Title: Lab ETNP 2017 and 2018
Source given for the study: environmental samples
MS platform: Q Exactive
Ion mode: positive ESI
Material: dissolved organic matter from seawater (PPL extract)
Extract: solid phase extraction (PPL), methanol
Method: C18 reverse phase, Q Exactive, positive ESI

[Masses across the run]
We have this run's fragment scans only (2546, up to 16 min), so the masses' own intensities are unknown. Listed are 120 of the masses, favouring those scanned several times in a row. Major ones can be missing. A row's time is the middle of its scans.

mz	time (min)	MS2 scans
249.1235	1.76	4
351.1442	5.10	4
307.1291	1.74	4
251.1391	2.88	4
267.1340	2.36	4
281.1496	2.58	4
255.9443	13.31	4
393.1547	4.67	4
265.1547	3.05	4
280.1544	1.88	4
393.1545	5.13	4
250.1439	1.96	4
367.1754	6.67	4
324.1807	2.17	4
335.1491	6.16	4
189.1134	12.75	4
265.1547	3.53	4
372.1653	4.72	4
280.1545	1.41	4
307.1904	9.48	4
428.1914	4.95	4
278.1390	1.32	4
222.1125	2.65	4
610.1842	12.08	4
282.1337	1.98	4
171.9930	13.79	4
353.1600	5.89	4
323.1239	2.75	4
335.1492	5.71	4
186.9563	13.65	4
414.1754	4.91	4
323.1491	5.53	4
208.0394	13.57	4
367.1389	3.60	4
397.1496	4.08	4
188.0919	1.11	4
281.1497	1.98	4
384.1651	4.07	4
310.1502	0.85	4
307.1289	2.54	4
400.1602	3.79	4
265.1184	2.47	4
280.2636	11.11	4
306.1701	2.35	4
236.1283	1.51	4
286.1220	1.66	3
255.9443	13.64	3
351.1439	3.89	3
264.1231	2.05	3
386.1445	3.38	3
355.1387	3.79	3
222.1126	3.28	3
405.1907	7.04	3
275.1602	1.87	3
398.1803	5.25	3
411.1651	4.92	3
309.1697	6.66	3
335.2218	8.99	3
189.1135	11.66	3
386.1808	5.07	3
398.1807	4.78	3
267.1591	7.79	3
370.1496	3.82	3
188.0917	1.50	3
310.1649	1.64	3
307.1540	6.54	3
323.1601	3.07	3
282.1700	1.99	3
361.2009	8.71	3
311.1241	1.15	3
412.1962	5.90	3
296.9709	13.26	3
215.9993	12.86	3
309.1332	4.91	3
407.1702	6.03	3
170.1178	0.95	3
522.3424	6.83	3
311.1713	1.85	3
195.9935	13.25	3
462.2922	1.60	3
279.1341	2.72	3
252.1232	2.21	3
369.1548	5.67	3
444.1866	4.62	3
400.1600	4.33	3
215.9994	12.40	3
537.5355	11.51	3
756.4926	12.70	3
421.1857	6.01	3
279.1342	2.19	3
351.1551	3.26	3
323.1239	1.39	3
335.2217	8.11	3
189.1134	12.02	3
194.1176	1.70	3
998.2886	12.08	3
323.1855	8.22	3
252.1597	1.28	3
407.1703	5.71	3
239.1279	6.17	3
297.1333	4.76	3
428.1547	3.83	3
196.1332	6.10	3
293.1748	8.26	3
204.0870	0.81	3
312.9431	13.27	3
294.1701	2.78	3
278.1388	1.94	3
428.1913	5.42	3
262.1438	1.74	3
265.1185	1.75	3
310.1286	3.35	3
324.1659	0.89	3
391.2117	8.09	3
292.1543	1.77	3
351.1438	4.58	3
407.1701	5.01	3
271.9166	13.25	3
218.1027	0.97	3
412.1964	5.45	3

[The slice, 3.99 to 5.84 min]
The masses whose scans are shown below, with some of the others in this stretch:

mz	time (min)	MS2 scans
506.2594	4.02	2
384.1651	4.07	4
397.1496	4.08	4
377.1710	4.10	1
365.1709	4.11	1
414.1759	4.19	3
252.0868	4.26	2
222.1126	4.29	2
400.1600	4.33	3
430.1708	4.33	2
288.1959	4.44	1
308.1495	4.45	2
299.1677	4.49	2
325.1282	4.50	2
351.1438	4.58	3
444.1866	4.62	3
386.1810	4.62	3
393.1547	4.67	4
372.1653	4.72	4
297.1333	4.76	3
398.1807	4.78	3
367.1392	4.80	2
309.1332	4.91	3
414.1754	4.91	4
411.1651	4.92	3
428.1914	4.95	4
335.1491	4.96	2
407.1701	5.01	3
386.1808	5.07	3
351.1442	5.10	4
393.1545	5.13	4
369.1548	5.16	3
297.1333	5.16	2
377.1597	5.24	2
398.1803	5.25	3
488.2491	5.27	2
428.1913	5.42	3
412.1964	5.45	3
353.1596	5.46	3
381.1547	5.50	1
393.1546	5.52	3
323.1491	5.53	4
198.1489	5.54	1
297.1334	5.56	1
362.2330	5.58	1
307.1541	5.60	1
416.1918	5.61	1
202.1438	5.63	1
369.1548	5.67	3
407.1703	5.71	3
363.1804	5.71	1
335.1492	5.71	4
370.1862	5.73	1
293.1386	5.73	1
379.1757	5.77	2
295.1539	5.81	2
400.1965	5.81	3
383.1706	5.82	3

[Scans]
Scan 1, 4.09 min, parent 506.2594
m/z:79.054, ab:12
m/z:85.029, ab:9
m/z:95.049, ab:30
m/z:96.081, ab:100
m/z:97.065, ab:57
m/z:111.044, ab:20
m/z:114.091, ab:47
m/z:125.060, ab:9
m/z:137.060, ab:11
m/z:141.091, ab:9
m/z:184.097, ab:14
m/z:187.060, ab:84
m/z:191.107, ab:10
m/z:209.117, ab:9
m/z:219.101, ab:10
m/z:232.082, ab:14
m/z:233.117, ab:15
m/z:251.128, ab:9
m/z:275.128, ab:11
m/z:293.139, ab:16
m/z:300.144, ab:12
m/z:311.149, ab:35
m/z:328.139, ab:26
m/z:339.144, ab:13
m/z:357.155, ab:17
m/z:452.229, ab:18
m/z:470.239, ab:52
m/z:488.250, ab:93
Ion C23H40NO11+, likely [M+H]+ of C23H39NO11; structure open.
Annotated peaks:
m/z 79.054 C6H7+
m/z 85.029 C4H5O2+
m/z 95.049 C6H7O+
m/z 96.081 C6H10N+
m/z 97.065 C6H9O+
m/z 111.044 C6H7O2+
m/z 114.091 C6H12NO+
m/z 125.060 C7H9O2+
m/z 137.060 C8H9O2+
m/z 141.091 C8H13O2+
m/z 184.097 C9H14NO3+
m/z 187.060 C8H11O5+
m/z 191.107 C12H15O2+
m/z 209.117 C12H17O3+
m/z 219.101 C13H15O3+
m/z 232.082 C9H14NO6+
m/z 233.117 C14H17O3+
m/z 251.128 C14H19O4+
m/z 275.128 C16H19O4+
m/z 300.144 C14H22NO6+
m/z 311.149 C16H23O6+
m/z 328.139 C15H22NO7+
m/z 357.155 C17H25O8+
m/z 452.229 C23H34NO8+
m/z 470.239 C23H36NO9+
m/z 488.250 C23H38NO10+

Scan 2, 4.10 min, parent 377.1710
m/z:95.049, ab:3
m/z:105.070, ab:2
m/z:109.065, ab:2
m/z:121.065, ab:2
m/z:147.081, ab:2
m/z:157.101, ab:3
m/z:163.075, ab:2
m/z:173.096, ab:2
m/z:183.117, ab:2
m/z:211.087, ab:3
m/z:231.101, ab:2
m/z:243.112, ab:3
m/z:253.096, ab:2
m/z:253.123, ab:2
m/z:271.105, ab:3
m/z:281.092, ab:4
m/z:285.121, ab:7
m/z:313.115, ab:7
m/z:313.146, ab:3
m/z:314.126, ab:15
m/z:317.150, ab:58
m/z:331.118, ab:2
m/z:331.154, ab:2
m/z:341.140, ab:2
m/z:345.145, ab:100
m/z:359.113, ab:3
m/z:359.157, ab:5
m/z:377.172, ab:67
Ion C19H25N2O6+, likely [M+H]+ of C19H24N2O6; structure open.
Annotated peaks:
m/z 314.126 C17H18N2O4+•
m/z 317.150 C17H21N2O4+
m/z 345.145 C18H21N2O5+
m/z 377.172 C19H25N2O6+ precursor

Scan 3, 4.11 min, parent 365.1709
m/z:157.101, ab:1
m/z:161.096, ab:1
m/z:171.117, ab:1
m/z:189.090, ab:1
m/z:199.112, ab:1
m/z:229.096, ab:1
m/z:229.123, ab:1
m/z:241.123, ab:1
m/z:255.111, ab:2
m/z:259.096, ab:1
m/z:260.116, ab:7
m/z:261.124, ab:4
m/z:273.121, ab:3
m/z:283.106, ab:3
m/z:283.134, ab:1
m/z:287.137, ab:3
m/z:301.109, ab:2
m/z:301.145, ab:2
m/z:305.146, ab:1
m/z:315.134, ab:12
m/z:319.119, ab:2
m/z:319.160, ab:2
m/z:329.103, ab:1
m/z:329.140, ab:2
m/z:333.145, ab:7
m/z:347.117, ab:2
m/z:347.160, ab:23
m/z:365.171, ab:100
Ion C18H25N2O6+, likely [M+H]+ of C18H24N2O6; structure open.
Annotated peaks:
m/z 157.101 C12H13+
m/z 161.096 C11H13O+
m/z 171.117 C13H15+
m/z 189.090 C12H13O2+
m/z 199.112 C14H15O+
m/z 229.096 C13H13N2O2+
m/z 229.123 C15H17O2+
m/z 241.123 C16H17O2+
m/z 259.096 C15H15O4+
m/z 260.116 C14H16N2O3+•
m/z 261.124 C14H17N2O3+
m/z 273.121 C12H19NO6+•
m/z 283.106 C13H17NO6+•
m/z 287.137 C13H21NO6+•
m/z 315.134 C17H19N2O4+
m/z 333.145 C17H21N2O5+
m/z 347.160 C18H23N2O5+
m/z 365.171 C18H25N2O6+ precursor

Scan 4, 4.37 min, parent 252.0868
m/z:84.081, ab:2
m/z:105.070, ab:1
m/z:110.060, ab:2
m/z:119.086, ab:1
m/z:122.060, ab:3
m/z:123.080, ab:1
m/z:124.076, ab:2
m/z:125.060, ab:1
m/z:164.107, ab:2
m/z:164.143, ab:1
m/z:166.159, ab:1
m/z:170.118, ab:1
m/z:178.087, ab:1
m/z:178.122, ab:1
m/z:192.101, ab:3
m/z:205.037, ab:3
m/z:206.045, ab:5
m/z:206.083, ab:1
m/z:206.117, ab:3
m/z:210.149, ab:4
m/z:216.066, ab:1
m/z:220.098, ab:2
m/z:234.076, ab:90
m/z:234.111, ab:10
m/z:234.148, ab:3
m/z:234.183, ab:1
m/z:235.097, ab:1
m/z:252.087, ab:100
Ion formula C12H14NO5+; adduct and structure open.
Annotated peaks:
m/z 206.045 C10H8NO4+
m/z 234.076 C12H12NO4+
m/z 252.087 C12H14NO5+ precursor

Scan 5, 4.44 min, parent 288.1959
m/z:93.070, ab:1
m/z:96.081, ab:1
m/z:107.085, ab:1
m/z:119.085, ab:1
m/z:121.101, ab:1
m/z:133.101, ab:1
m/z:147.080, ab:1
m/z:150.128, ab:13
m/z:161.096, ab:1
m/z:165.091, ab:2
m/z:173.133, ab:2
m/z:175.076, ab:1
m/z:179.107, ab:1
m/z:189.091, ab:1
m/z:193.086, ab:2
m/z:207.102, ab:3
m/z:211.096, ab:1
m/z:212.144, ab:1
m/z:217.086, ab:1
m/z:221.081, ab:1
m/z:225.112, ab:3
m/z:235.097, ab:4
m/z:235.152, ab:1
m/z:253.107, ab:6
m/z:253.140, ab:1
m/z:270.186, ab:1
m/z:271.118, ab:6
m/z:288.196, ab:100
Ion formula C18H26NO2+; adduct and structure open.

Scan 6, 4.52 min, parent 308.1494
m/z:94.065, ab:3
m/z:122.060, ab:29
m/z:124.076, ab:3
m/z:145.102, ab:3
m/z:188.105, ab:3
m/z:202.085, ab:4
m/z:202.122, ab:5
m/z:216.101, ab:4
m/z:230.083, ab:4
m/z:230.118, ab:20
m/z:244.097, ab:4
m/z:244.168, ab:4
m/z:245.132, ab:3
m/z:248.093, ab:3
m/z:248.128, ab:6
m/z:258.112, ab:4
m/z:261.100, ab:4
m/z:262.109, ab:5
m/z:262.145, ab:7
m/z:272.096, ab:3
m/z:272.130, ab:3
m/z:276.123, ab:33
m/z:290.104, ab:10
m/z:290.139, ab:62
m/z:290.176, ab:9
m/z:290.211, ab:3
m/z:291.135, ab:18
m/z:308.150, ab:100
Ion C16H22NO5+, likely [M+H]+ of C16H21NO5; structure open.
Annotated peaks:
m/z 94.065 C6H8N+
m/z 122.060 C7H8NO+
m/z 124.076 C7H10NO+
m/z 230.118 C14H16NO2+
m/z 244.097 C14H14NO3+
m/z 248.093 C13H14NO4+
m/z 248.128 C14H18NO3+
m/z 258.112 C15H16NO3+
m/z 262.145 C15H20NO3+
m/z 276.123 C15H18NO4+
m/z 290.139 C16H20NO4+
m/z 308.150 C16H22NO5+ precursor

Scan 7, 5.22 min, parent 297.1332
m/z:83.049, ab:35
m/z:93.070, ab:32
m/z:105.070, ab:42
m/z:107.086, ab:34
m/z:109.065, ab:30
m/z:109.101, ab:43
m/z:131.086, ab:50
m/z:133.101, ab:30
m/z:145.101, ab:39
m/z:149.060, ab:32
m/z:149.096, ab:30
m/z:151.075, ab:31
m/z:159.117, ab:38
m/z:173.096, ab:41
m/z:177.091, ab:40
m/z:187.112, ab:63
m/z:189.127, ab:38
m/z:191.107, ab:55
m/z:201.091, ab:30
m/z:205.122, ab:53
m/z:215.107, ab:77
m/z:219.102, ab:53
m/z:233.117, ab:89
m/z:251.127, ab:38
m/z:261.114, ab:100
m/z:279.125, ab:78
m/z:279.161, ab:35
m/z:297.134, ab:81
Ion formula C15H21O6+; adduct and structure open.
Annotated peaks:
m/z 83.049 C5H7O+
m/z 93.070 C7H9+
m/z 105.070 C8H9+
m/z 107.086 C8H11+
m/z 109.065 C7H9O+
m/z 109.101 C8H13+
m/z 131.086 C10H11+
m/z 149.060 C9H9O2+
m/z 149.096 C10H13O+
m/z 151.075 C9H11O2+
m/z 159.117 C12H15+
m/z 173.096 C12H13O+
m/z 177.091 C11H13O2+
m/z 187.112 C13H15O+
m/z 189.127 C13H17O+
m/z 191.107 C12H15O2+
m/z 201.091 C13H13O2+
m/z 205.122 C13H17O2+
m/z 215.107 C14H15O2+
m/z 219.102 C13H15O3+
m/z 233.117 C14H17O3+
m/z 251.127 C14H19O4+
m/z 297.134 C15H21O6+ precursor

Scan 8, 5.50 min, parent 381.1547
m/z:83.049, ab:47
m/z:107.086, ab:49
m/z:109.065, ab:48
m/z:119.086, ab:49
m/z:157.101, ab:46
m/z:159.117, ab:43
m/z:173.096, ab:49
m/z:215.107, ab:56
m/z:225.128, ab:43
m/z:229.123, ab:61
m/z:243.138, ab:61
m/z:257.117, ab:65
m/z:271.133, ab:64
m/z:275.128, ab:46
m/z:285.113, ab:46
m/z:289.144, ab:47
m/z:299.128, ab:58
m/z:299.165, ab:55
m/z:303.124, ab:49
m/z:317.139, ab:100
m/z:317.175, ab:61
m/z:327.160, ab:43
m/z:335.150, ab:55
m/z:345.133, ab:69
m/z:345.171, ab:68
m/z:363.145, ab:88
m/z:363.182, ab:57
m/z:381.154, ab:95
Ion formula C19H25O8+; adduct and structure open.
Annotated peaks:
m/z 83.049 C5H7O+
m/z 107.086 C8H11+
m/z 109.065 C7H9O+
m/z 119.086 C9H11+
m/z 157.101 C12H13+
m/z 159.117 C12H15+
m/z 173.096 C12H13O+
m/z 215.107 C14H15O2+
m/z 225.128 C16H17O+
m/z 229.123 C15H17O2+
m/z 243.138 C16H19O2+
m/z 257.117 C16H17O3+
m/z 271.133 C17H19O3+
m/z 275.128 C16H19O4+
m/z 285.113 C17H17O4+
m/z 289.144 C17H21O4+
m/z 299.128 C18H19O4+
m/z 303.124 C17H19O5+
m/z 317.139 C18H21O5+
m/z 335.150 C18H23O6+
m/z 345.133 C19H21O6+
m/z 363.145 C19H23O7+
m/z 381.154 C19H25O8+ precursor

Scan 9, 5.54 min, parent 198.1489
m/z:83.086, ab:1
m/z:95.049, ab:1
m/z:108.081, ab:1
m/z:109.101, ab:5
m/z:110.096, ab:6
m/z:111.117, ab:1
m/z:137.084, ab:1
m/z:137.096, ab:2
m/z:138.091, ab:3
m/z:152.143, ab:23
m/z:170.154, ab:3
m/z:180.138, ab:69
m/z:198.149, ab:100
Ion formula C11H20NO2+; adduct and structure open.
Annotated peaks:
m/z 109.101 C8H13+
m/z 110.096 C7H12N+
m/z 138.091 C8H12NO+
m/z 152.143 C10H18N+
m/z 170.154 C10H20NO+
m/z 180.138 C11H18NO+
m/z 198.149 C11H20NO2+ precursor

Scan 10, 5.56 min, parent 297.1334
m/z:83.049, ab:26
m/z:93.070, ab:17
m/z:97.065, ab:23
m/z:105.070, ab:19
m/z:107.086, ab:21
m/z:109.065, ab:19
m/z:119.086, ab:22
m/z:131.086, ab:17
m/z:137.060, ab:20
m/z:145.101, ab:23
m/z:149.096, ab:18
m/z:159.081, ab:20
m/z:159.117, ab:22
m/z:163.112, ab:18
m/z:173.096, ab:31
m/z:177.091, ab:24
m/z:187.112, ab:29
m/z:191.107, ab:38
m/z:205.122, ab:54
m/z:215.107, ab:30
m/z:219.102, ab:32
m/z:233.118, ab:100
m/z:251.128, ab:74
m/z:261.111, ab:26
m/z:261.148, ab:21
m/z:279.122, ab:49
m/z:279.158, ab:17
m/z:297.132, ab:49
Ion C15H21O6+, likely [M+H]+ of C15H20O6; structure open.
Annotated peaks:
m/z 83.049 C5H7O+
m/z 93.070 C7H9+
m/z 97.065 C6H9O+
m/z 105.070 C8H9+
m/z 107.086 C8H11+
m/z 109.065 C7H9O+
m/z 119.086 C9H11+
m/z 131.086 C10H11+
m/z 137.060 C8H9O2+
m/z 149.096 C10H13O+
m/z 159.081 C11H11O+
m/z 159.117 C12H15+
m/z 163.112 C11H15O+
m/z 173.096 C12H13O+
m/z 177.091 C11H13O2+
m/z 187.112 C13H15O+
m/z 191.107 C12H15O2+
m/z 205.122 C13H17O2+
m/z 215.107 C14H15O2+
m/z 219.102 C13H15O3+
m/z 233.118 C14H17O3+
m/z 251.128 C14H19O4+
m/z 279.122 C15H19O5+
m/z 297.132 C15H21O6+ precursor

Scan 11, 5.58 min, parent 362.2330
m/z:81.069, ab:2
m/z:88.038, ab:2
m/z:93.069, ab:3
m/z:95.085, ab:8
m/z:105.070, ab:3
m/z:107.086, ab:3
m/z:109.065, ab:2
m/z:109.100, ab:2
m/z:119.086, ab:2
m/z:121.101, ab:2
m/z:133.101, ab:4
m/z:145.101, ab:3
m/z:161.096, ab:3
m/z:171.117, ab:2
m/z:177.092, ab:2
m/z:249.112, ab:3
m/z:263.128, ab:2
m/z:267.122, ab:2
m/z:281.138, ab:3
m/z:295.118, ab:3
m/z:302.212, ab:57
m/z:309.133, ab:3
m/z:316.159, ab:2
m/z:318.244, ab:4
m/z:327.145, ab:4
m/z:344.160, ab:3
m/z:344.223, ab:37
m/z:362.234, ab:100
Ion C21H32NO4+, likely [M+H]+ of C21H31NO4; structure open.
Annotated peaks:
m/z 105.070 C8H9+
m/z 107.086 C8H11+
m/z 119.086 C9H11+
m/z 161.096 C11H13O+
m/z 249.112 C14H17O4+
m/z 263.128 C15H19O4+
m/z 302.212 C19H28NO2+
m/z 318.244 C20H32NO2+
m/z 344.223 C21H30NO3+
m/z 362.234 C21H32NO4+ precursor

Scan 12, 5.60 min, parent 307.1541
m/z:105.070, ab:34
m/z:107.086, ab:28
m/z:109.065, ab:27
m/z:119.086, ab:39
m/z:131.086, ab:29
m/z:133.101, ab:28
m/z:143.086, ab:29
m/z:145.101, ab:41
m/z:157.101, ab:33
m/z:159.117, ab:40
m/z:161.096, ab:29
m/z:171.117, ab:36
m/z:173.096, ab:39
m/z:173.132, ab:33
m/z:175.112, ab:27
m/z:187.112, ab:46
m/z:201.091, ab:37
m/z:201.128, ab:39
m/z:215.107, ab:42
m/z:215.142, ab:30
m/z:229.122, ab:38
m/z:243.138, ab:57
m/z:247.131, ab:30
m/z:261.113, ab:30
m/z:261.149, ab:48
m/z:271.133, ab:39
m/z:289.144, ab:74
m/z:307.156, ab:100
Ion formula C17H23O5+; adduct and structure open.
Annotated peaks:
m/z 105.070 C8H9+
m/z 107.086 C8H11+
m/z 109.065 C7H9O+
m/z 119.086 C9H11+
m/z 131.086 C10H11+
m/z 143.086 C11H11+
m/z 157.101 C12H13+
m/z 159.117 C12H15+
m/z 161.096 C11H13O+
m/z 171.117 C13H15+
m/z 173.096 C12H13O+
m/z 173.132 C13H17+
m/z 175.112 C12H15O+
m/z 187.112 C13H15O+
m/z 201.091 C13H13O2+
m/z 201.128 C14H17O+
m/z 215.107 C14H15O2+
m/z 215.142 C15H19O+
m/z 229.122 C15H17O2+
m/z 243.138 C16H19O2+
m/z 261.113 C15H17O4+
m/z 261.149 C16H21O3+
m/z 271.133 C17H19O3+
m/z 289.144 C17H21O4+
m/z 307.156 C17H23O5+ precursor

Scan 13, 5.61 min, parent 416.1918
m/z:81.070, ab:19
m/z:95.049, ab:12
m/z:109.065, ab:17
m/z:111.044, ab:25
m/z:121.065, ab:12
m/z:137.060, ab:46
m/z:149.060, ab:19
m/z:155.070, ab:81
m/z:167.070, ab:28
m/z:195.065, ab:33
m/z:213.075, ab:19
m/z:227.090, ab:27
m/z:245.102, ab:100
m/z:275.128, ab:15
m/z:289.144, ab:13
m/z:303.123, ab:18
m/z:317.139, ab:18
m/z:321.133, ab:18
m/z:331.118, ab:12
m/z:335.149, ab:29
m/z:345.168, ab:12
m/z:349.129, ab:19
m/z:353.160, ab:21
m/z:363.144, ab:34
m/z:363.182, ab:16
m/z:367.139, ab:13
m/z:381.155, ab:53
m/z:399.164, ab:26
Ion C19H30NO9+, likely [M+NH4]+ of C19H26O9; structure open.
Annotated peaks:
m/z 81.070 C6H9+
m/z 95.049 C6H7O+
m/z 109.065 C7H9O+
m/z 111.044 C6H7O2+
m/z 121.065 C8H9O+
m/z 137.060 C8H9O2+
m/z 149.060 C9H9O2+
m/z 155.070 C8H11O3+
m/z 167.070 C9H11O3+
m/z 195.065 C10H11O4+
m/z 213.075 C10H13O5+
m/z 245.102 C11H17O6+
m/z 275.128 C16H19O4+
m/z 289.144 C17H21O4+
m/z 303.123 C17H19O5+
m/z 317.139 C18H21O5+
m/z 321.133 C17H21O6+
m/z 331.118 C18H19O6+
m/z 335.149 C18H23O6+
m/z 349.129 C18H21O7+
m/z 353.160 C18H25O7+
m/z 363.144 C19H23O7+
m/z 367.139 C18H23O8+
m/z 381.155 C19H25O8+
m/z 399.164 C19H27O9+

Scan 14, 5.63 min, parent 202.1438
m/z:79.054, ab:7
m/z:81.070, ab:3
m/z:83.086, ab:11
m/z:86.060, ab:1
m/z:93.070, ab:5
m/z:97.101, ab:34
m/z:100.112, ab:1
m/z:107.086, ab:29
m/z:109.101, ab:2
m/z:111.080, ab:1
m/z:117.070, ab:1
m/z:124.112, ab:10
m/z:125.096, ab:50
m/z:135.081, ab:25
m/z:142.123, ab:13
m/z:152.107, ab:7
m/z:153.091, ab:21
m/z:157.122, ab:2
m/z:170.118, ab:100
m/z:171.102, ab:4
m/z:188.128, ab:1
Ion formula C10H20NO3+; adduct and structure open. Likely class: Fatty Acyls.
Annotated peaks:
m/z 79.054 C6H7+
m/z 83.086 C6H11+
m/z 93.070 C7H9+
m/z 97.101 C7H13+
m/z 107.086 C8H11+
m/z 124.112 C8H14N+
m/z 125.096 C8H13O+
m/z 135.081 C9H11O+
m/z 142.123 C8H16NO+
m/z 152.107 C9H14NO+
m/z 153.091 C9H13O2+
m/z 170.118 C9H16NO2+
m/z 171.102 C9H15O3+

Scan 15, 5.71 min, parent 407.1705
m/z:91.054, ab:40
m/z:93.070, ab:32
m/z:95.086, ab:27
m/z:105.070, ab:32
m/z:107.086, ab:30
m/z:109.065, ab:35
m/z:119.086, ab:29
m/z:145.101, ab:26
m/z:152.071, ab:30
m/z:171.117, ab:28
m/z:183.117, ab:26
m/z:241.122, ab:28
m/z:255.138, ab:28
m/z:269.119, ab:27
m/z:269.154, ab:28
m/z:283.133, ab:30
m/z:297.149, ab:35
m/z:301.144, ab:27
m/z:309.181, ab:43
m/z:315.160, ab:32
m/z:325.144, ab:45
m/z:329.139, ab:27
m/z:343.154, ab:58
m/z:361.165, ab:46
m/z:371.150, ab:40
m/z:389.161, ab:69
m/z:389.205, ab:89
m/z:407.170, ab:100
Ion C21H27O8+, likely [M+H]+ of C21H26O8; structure open.
Annotated peaks:
m/z 91.054 C7H7+
m/z 93.070 C7H9+
m/z 95.086 C7H11+
m/z 105.070 C8H9+
m/z 107.086 C8H11+
m/z 109.065 C7H9O+
m/z 119.086 C9H11+
m/z 171.117 C13H15+
m/z 183.117 C14H15+
m/z 241.122 C16H17O2+
m/z 255.138 C17H19O2+
m/z 269.154 C18H21O2+
m/z 283.133 C18H19O3+
m/z 297.149 C19H21O3+
m/z 301.144 C18H21O4+
m/z 315.160 C19H23O4+
m/z 325.144 C20H21O4+
m/z 329.139 C19H21O5+
m/z 343.154 C20H23O5+
m/z 361.165 C20H25O6+
m/z 371.150 C21H23O6+
m/z 389.161 C21H25O7+
m/z 407.170 C21H27O8+ precursor

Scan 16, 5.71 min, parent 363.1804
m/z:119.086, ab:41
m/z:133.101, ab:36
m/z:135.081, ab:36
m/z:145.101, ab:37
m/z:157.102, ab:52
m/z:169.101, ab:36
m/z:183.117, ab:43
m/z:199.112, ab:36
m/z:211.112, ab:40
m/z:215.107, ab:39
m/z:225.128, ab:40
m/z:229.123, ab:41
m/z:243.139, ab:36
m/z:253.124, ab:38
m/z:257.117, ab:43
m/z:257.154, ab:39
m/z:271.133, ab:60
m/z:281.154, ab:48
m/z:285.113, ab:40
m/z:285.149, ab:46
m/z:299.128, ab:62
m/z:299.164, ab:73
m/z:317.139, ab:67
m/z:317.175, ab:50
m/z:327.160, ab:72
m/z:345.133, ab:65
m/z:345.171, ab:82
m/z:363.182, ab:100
Ion formula C20H27O6+; adduct and structure open.
Annotated peaks:
m/z 119.086 C9H11+
m/z 135.081 C9H11O+
m/z 157.102 C12H13+
m/z 169.101 C13H13+
m/z 183.117 C14H15+
m/z 199.112 C14H15O+
m/z 211.112 C15H15O+
m/z 215.107 C14H15O2+
m/z 225.128 C16H17O+
m/z 229.123 C15H17O2+
m/z 243.139 C16H19O2+
m/z 253.124 C17H17O2+
m/z 257.117 C16H17O3+
m/z 257.154 C17H21O2+
m/z 271.133 C17H19O3+
m/z 281.154 C19H21O2+
m/z 285.113 C17H17O4+
m/z 285.149 C18H21O3+
m/z 299.128 C18H19O4+
m/z 299.164 C19H23O3+
m/z 317.139 C18H21O5+
m/z 317.175 C19H25O4+
m/z 327.160 C20H23O4+
m/z 345.171 C20H25O5+
m/z 363.182 C20H27O6+ precursor

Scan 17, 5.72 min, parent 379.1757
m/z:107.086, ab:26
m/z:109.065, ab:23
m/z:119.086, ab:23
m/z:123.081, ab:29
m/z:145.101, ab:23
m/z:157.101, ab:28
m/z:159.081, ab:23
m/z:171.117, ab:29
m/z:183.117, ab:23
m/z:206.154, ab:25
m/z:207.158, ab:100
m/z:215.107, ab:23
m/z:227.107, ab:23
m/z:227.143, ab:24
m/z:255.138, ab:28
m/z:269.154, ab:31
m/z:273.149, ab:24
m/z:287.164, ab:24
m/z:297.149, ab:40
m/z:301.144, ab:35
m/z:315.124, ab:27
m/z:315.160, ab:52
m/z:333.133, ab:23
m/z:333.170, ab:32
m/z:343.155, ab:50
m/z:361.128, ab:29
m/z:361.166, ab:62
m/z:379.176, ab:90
Ion C20H27O7+, likely [M+H]+ of C20H26O7; structure open.
Annotated peaks:
m/z 107.086 C8H11+
m/z 109.065 C7H9O+
m/z 119.086 C9H11+
m/z 123.081 C8H11O+
m/z 157.101 C12H13+
m/z 159.081 C11H11O+
m/z 171.117 C13H15+
m/z 183.117 C14H15+
m/z 215.107 C14H15O2+
m/z 227.107 C15H15O2+
m/z 227.143 C16H19O+
m/z 255.138 C17H19O2+
m/z 269.154 C18H21O2+
m/z 273.149 C17H21O3+
m/z 287.164 C18H23O3+
m/z 297.149 C19H21O3+
m/z 301.144 C18H21O4+
m/z 315.124 C18H19O5+
m/z 315.160 C19H23O4+
m/z 333.133 C18H21O6+
m/z 333.170 C19H25O5+
m/z 343.155 C20H23O5+
m/z 361.166 C20H25O6+
m/z 379.176 C20H27O7+ precursor

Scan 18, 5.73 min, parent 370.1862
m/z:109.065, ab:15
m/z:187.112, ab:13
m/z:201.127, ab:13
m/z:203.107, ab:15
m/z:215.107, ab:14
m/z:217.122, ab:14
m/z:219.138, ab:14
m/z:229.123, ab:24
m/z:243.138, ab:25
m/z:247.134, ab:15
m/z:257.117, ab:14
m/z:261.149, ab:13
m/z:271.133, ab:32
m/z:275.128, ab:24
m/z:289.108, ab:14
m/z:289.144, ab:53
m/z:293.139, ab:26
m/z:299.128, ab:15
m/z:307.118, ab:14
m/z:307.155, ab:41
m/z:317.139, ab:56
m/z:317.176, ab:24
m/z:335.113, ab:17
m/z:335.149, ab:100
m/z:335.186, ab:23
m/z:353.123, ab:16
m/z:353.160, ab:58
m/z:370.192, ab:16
Ion C18H28NO7+, likely [M+NH4]+ of C18H24O7; structure open.
Annotated peaks:
m/z 109.065 C7H9O+
m/z 187.112 C13H15O+
m/z 201.127 C14H17O+
m/z 203.107 C13H15O2+
m/z 217.122 C14H17O2+
m/z 219.138 C14H19O2+
m/z 229.123 C15H17O2+
m/z 243.138 C16H19O2+
m/z 247.134 C15H19O3+
m/z 257.117 C16H17O3+
m/z 261.149 C16H21O3+
m/z 271.133 C17H19O3+
m/z 275.128 C16H19O4+
m/z 289.108 C16H17O5+
m/z 289.144 C17H21O4+
m/z 293.139 C16H21O5+
m/z 299.128 C18H19O4+
m/z 307.118 C16H19O6+
m/z 307.155 C17H23O5+
m/z 317.139 C18H21O5+
m/z 335.149 C18H23O6+
m/z 353.160 C18H25O7+

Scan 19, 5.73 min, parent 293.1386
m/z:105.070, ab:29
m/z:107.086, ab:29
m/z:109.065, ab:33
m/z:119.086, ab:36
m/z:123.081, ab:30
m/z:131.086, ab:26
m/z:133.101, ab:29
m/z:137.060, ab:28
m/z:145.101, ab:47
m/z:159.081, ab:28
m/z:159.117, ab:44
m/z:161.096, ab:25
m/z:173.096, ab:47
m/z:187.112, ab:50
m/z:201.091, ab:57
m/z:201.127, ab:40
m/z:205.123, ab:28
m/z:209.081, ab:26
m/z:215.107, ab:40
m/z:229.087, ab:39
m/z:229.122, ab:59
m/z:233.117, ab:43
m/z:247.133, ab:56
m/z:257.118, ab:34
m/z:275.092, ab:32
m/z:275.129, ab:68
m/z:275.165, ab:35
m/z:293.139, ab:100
Ion formula C16H21O5+; adduct and structure open.
Annotated peaks:
m/z 105.070 C8H9+
m/z 107.086 C8H11+
m/z 109.065 C7H9O+
m/z 119.086 C9H11+
m/z 123.081 C8H11O+
m/z 131.086 C10H11+
m/z 137.060 C8H9O2+
m/z 159.081 C11H11O+
m/z 159.117 C12H15+
m/z 161.096 C11H13O+
m/z 173.096 C12H13O+
m/z 187.112 C13H15O+
m/z 201.091 C13H13O2+
m/z 201.127 C14H17O+
m/z 205.123 C13H17O2+
m/z 209.081 C11H13O4+
m/z 215.107 C14H15O2+
m/z 229.087 C14H13O3+
m/z 229.122 C15H17O2+
m/z 233.117 C14H17O3+
m/z 247.133 C15H19O3+
m/z 257.118 C16H17O3+
m/z 275.129 C16H19O4+
m/z 293.139 C16H21O5+ precursor

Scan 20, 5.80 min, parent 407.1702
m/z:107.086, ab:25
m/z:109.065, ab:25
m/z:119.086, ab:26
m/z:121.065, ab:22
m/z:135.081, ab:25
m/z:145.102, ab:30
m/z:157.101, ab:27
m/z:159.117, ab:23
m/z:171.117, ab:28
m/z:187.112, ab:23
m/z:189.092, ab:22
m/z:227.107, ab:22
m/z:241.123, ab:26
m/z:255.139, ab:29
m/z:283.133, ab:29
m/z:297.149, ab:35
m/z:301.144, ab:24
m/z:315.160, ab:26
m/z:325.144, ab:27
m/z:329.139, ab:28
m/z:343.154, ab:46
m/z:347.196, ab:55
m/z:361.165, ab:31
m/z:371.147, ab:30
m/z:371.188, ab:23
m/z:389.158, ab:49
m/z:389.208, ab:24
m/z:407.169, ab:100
Ion C21H27O8+, likely [M+H]+ of C21H26O8; structure open. Likely class: Prenol lipids.
Annotated peaks:
m/z 107.086 C8H11+
m/z 109.065 C7H9O+
m/z 119.086 C9H11+
m/z 121.065 C8H9O+
m/z 135.081 C9H11O+
m/z 157.101 C12H13+
m/z 159.117 C12H15+
m/z 171.117 C13H15+
m/z 187.112 C13H15O+
m/z 189.092 C12H13O2+
m/z 227.107 C15H15O2+
m/z 241.123 C16H17O2+
m/z 255.139 C17H19O2+
m/z 283.133 C18H19O3+
m/z 297.149 C19H21O3+
m/z 301.144 C18H21O4+
m/z 315.160 C19H23O4+
m/z 325.144 C20H21O4+
m/z 329.139 C19H21O5+
m/z 343.154 C20H23O5+
m/z 361.165 C20H25O6+
m/z 407.169 C21H27O8+ precursor

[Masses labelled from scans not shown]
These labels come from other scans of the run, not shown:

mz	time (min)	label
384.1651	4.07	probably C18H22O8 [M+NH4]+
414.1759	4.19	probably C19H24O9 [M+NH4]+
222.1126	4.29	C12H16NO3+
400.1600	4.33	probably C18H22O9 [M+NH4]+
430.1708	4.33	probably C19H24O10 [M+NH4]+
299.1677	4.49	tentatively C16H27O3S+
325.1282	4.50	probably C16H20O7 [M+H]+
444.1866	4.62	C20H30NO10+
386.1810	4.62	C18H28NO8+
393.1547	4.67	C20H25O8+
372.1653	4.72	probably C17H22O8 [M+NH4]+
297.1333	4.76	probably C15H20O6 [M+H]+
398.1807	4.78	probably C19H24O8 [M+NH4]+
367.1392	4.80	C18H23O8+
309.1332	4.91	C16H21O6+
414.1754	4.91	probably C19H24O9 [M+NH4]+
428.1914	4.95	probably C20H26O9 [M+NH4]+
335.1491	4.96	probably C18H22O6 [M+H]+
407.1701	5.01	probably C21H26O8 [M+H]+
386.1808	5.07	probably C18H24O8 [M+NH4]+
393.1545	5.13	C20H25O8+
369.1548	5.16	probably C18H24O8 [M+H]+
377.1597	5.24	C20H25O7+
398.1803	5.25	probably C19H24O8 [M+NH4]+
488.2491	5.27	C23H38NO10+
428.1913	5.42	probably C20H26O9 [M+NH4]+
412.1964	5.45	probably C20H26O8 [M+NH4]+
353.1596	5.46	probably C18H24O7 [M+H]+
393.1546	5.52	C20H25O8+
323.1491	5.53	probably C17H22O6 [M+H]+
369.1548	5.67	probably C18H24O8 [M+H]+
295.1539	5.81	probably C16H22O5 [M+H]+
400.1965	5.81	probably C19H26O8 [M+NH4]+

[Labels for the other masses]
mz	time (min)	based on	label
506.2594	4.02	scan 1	probably C23H39NO11 [M+H]+
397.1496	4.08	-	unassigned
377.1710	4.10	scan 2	probably C19H24N2O6 [M+H]+
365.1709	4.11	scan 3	probably C18H24N2O6 [M+H]+
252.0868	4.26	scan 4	C12H14NO5+
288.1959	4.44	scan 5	probably C18H26NO2+
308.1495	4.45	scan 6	probably C16H21NO5 [M+H]+
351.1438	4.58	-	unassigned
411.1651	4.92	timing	probably [M+H]+ of the molecule that gives 428.1914 (C20H26O9)
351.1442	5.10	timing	probably [M+H-H2O]+ of the molecule that gives 369.1548 (C18H24O8)
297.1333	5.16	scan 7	C15H21O6+
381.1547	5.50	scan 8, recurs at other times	C19H25O8+ (perhaps background, or a peak's tail)
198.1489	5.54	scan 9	C11H20NO2+
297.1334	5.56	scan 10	probably C15H20O6 [M+H]+
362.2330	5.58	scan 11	probably C21H31NO4 [M+H]+
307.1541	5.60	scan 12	C17H23O5+
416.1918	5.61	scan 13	probably C19H26O9 [M+NH4]+
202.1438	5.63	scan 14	C10H20NO3+
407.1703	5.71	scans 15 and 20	probably C21H26O8 [M+H]+
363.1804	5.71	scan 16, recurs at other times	C20H27O6+ (perhaps background, or a peak's tail)
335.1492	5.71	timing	probably [M+H-H2O]+ of the molecule that gives 370.1862 (C18H24O7)
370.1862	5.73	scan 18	probably C18H24O7 [M+NH4]+
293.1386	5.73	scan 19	C16H21O5+
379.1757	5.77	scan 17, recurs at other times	probably C20H26O7 [M+H]+ (perhaps background, or a peak's tail)
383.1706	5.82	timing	probably [M+H]+ of the molecule that gives 400.1965 (C19H26O8)

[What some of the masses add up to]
- At 4.95 min, 2 masses probably come from one molecule, C20H26O9: 428.1914 [M+NH4]+ and 411.1651 [M+H]+.
- At 5.16 min, 2 masses probably come from one molecule, C18H24O8: 369.1548 [M+H]+ and 351.1442 [M+H-H2O]+.
- At 5.73 min, 2 masses probably come from one molecule, C18H24O7: 370.1862 [M+NH4]+ and 335.1492 [M+H-H2O]+.
- At 5.81 min, 2 masses probably come from one molecule, C19H26O8: 400.1965 [M+NH4]+ and 383.1706 [M+H]+.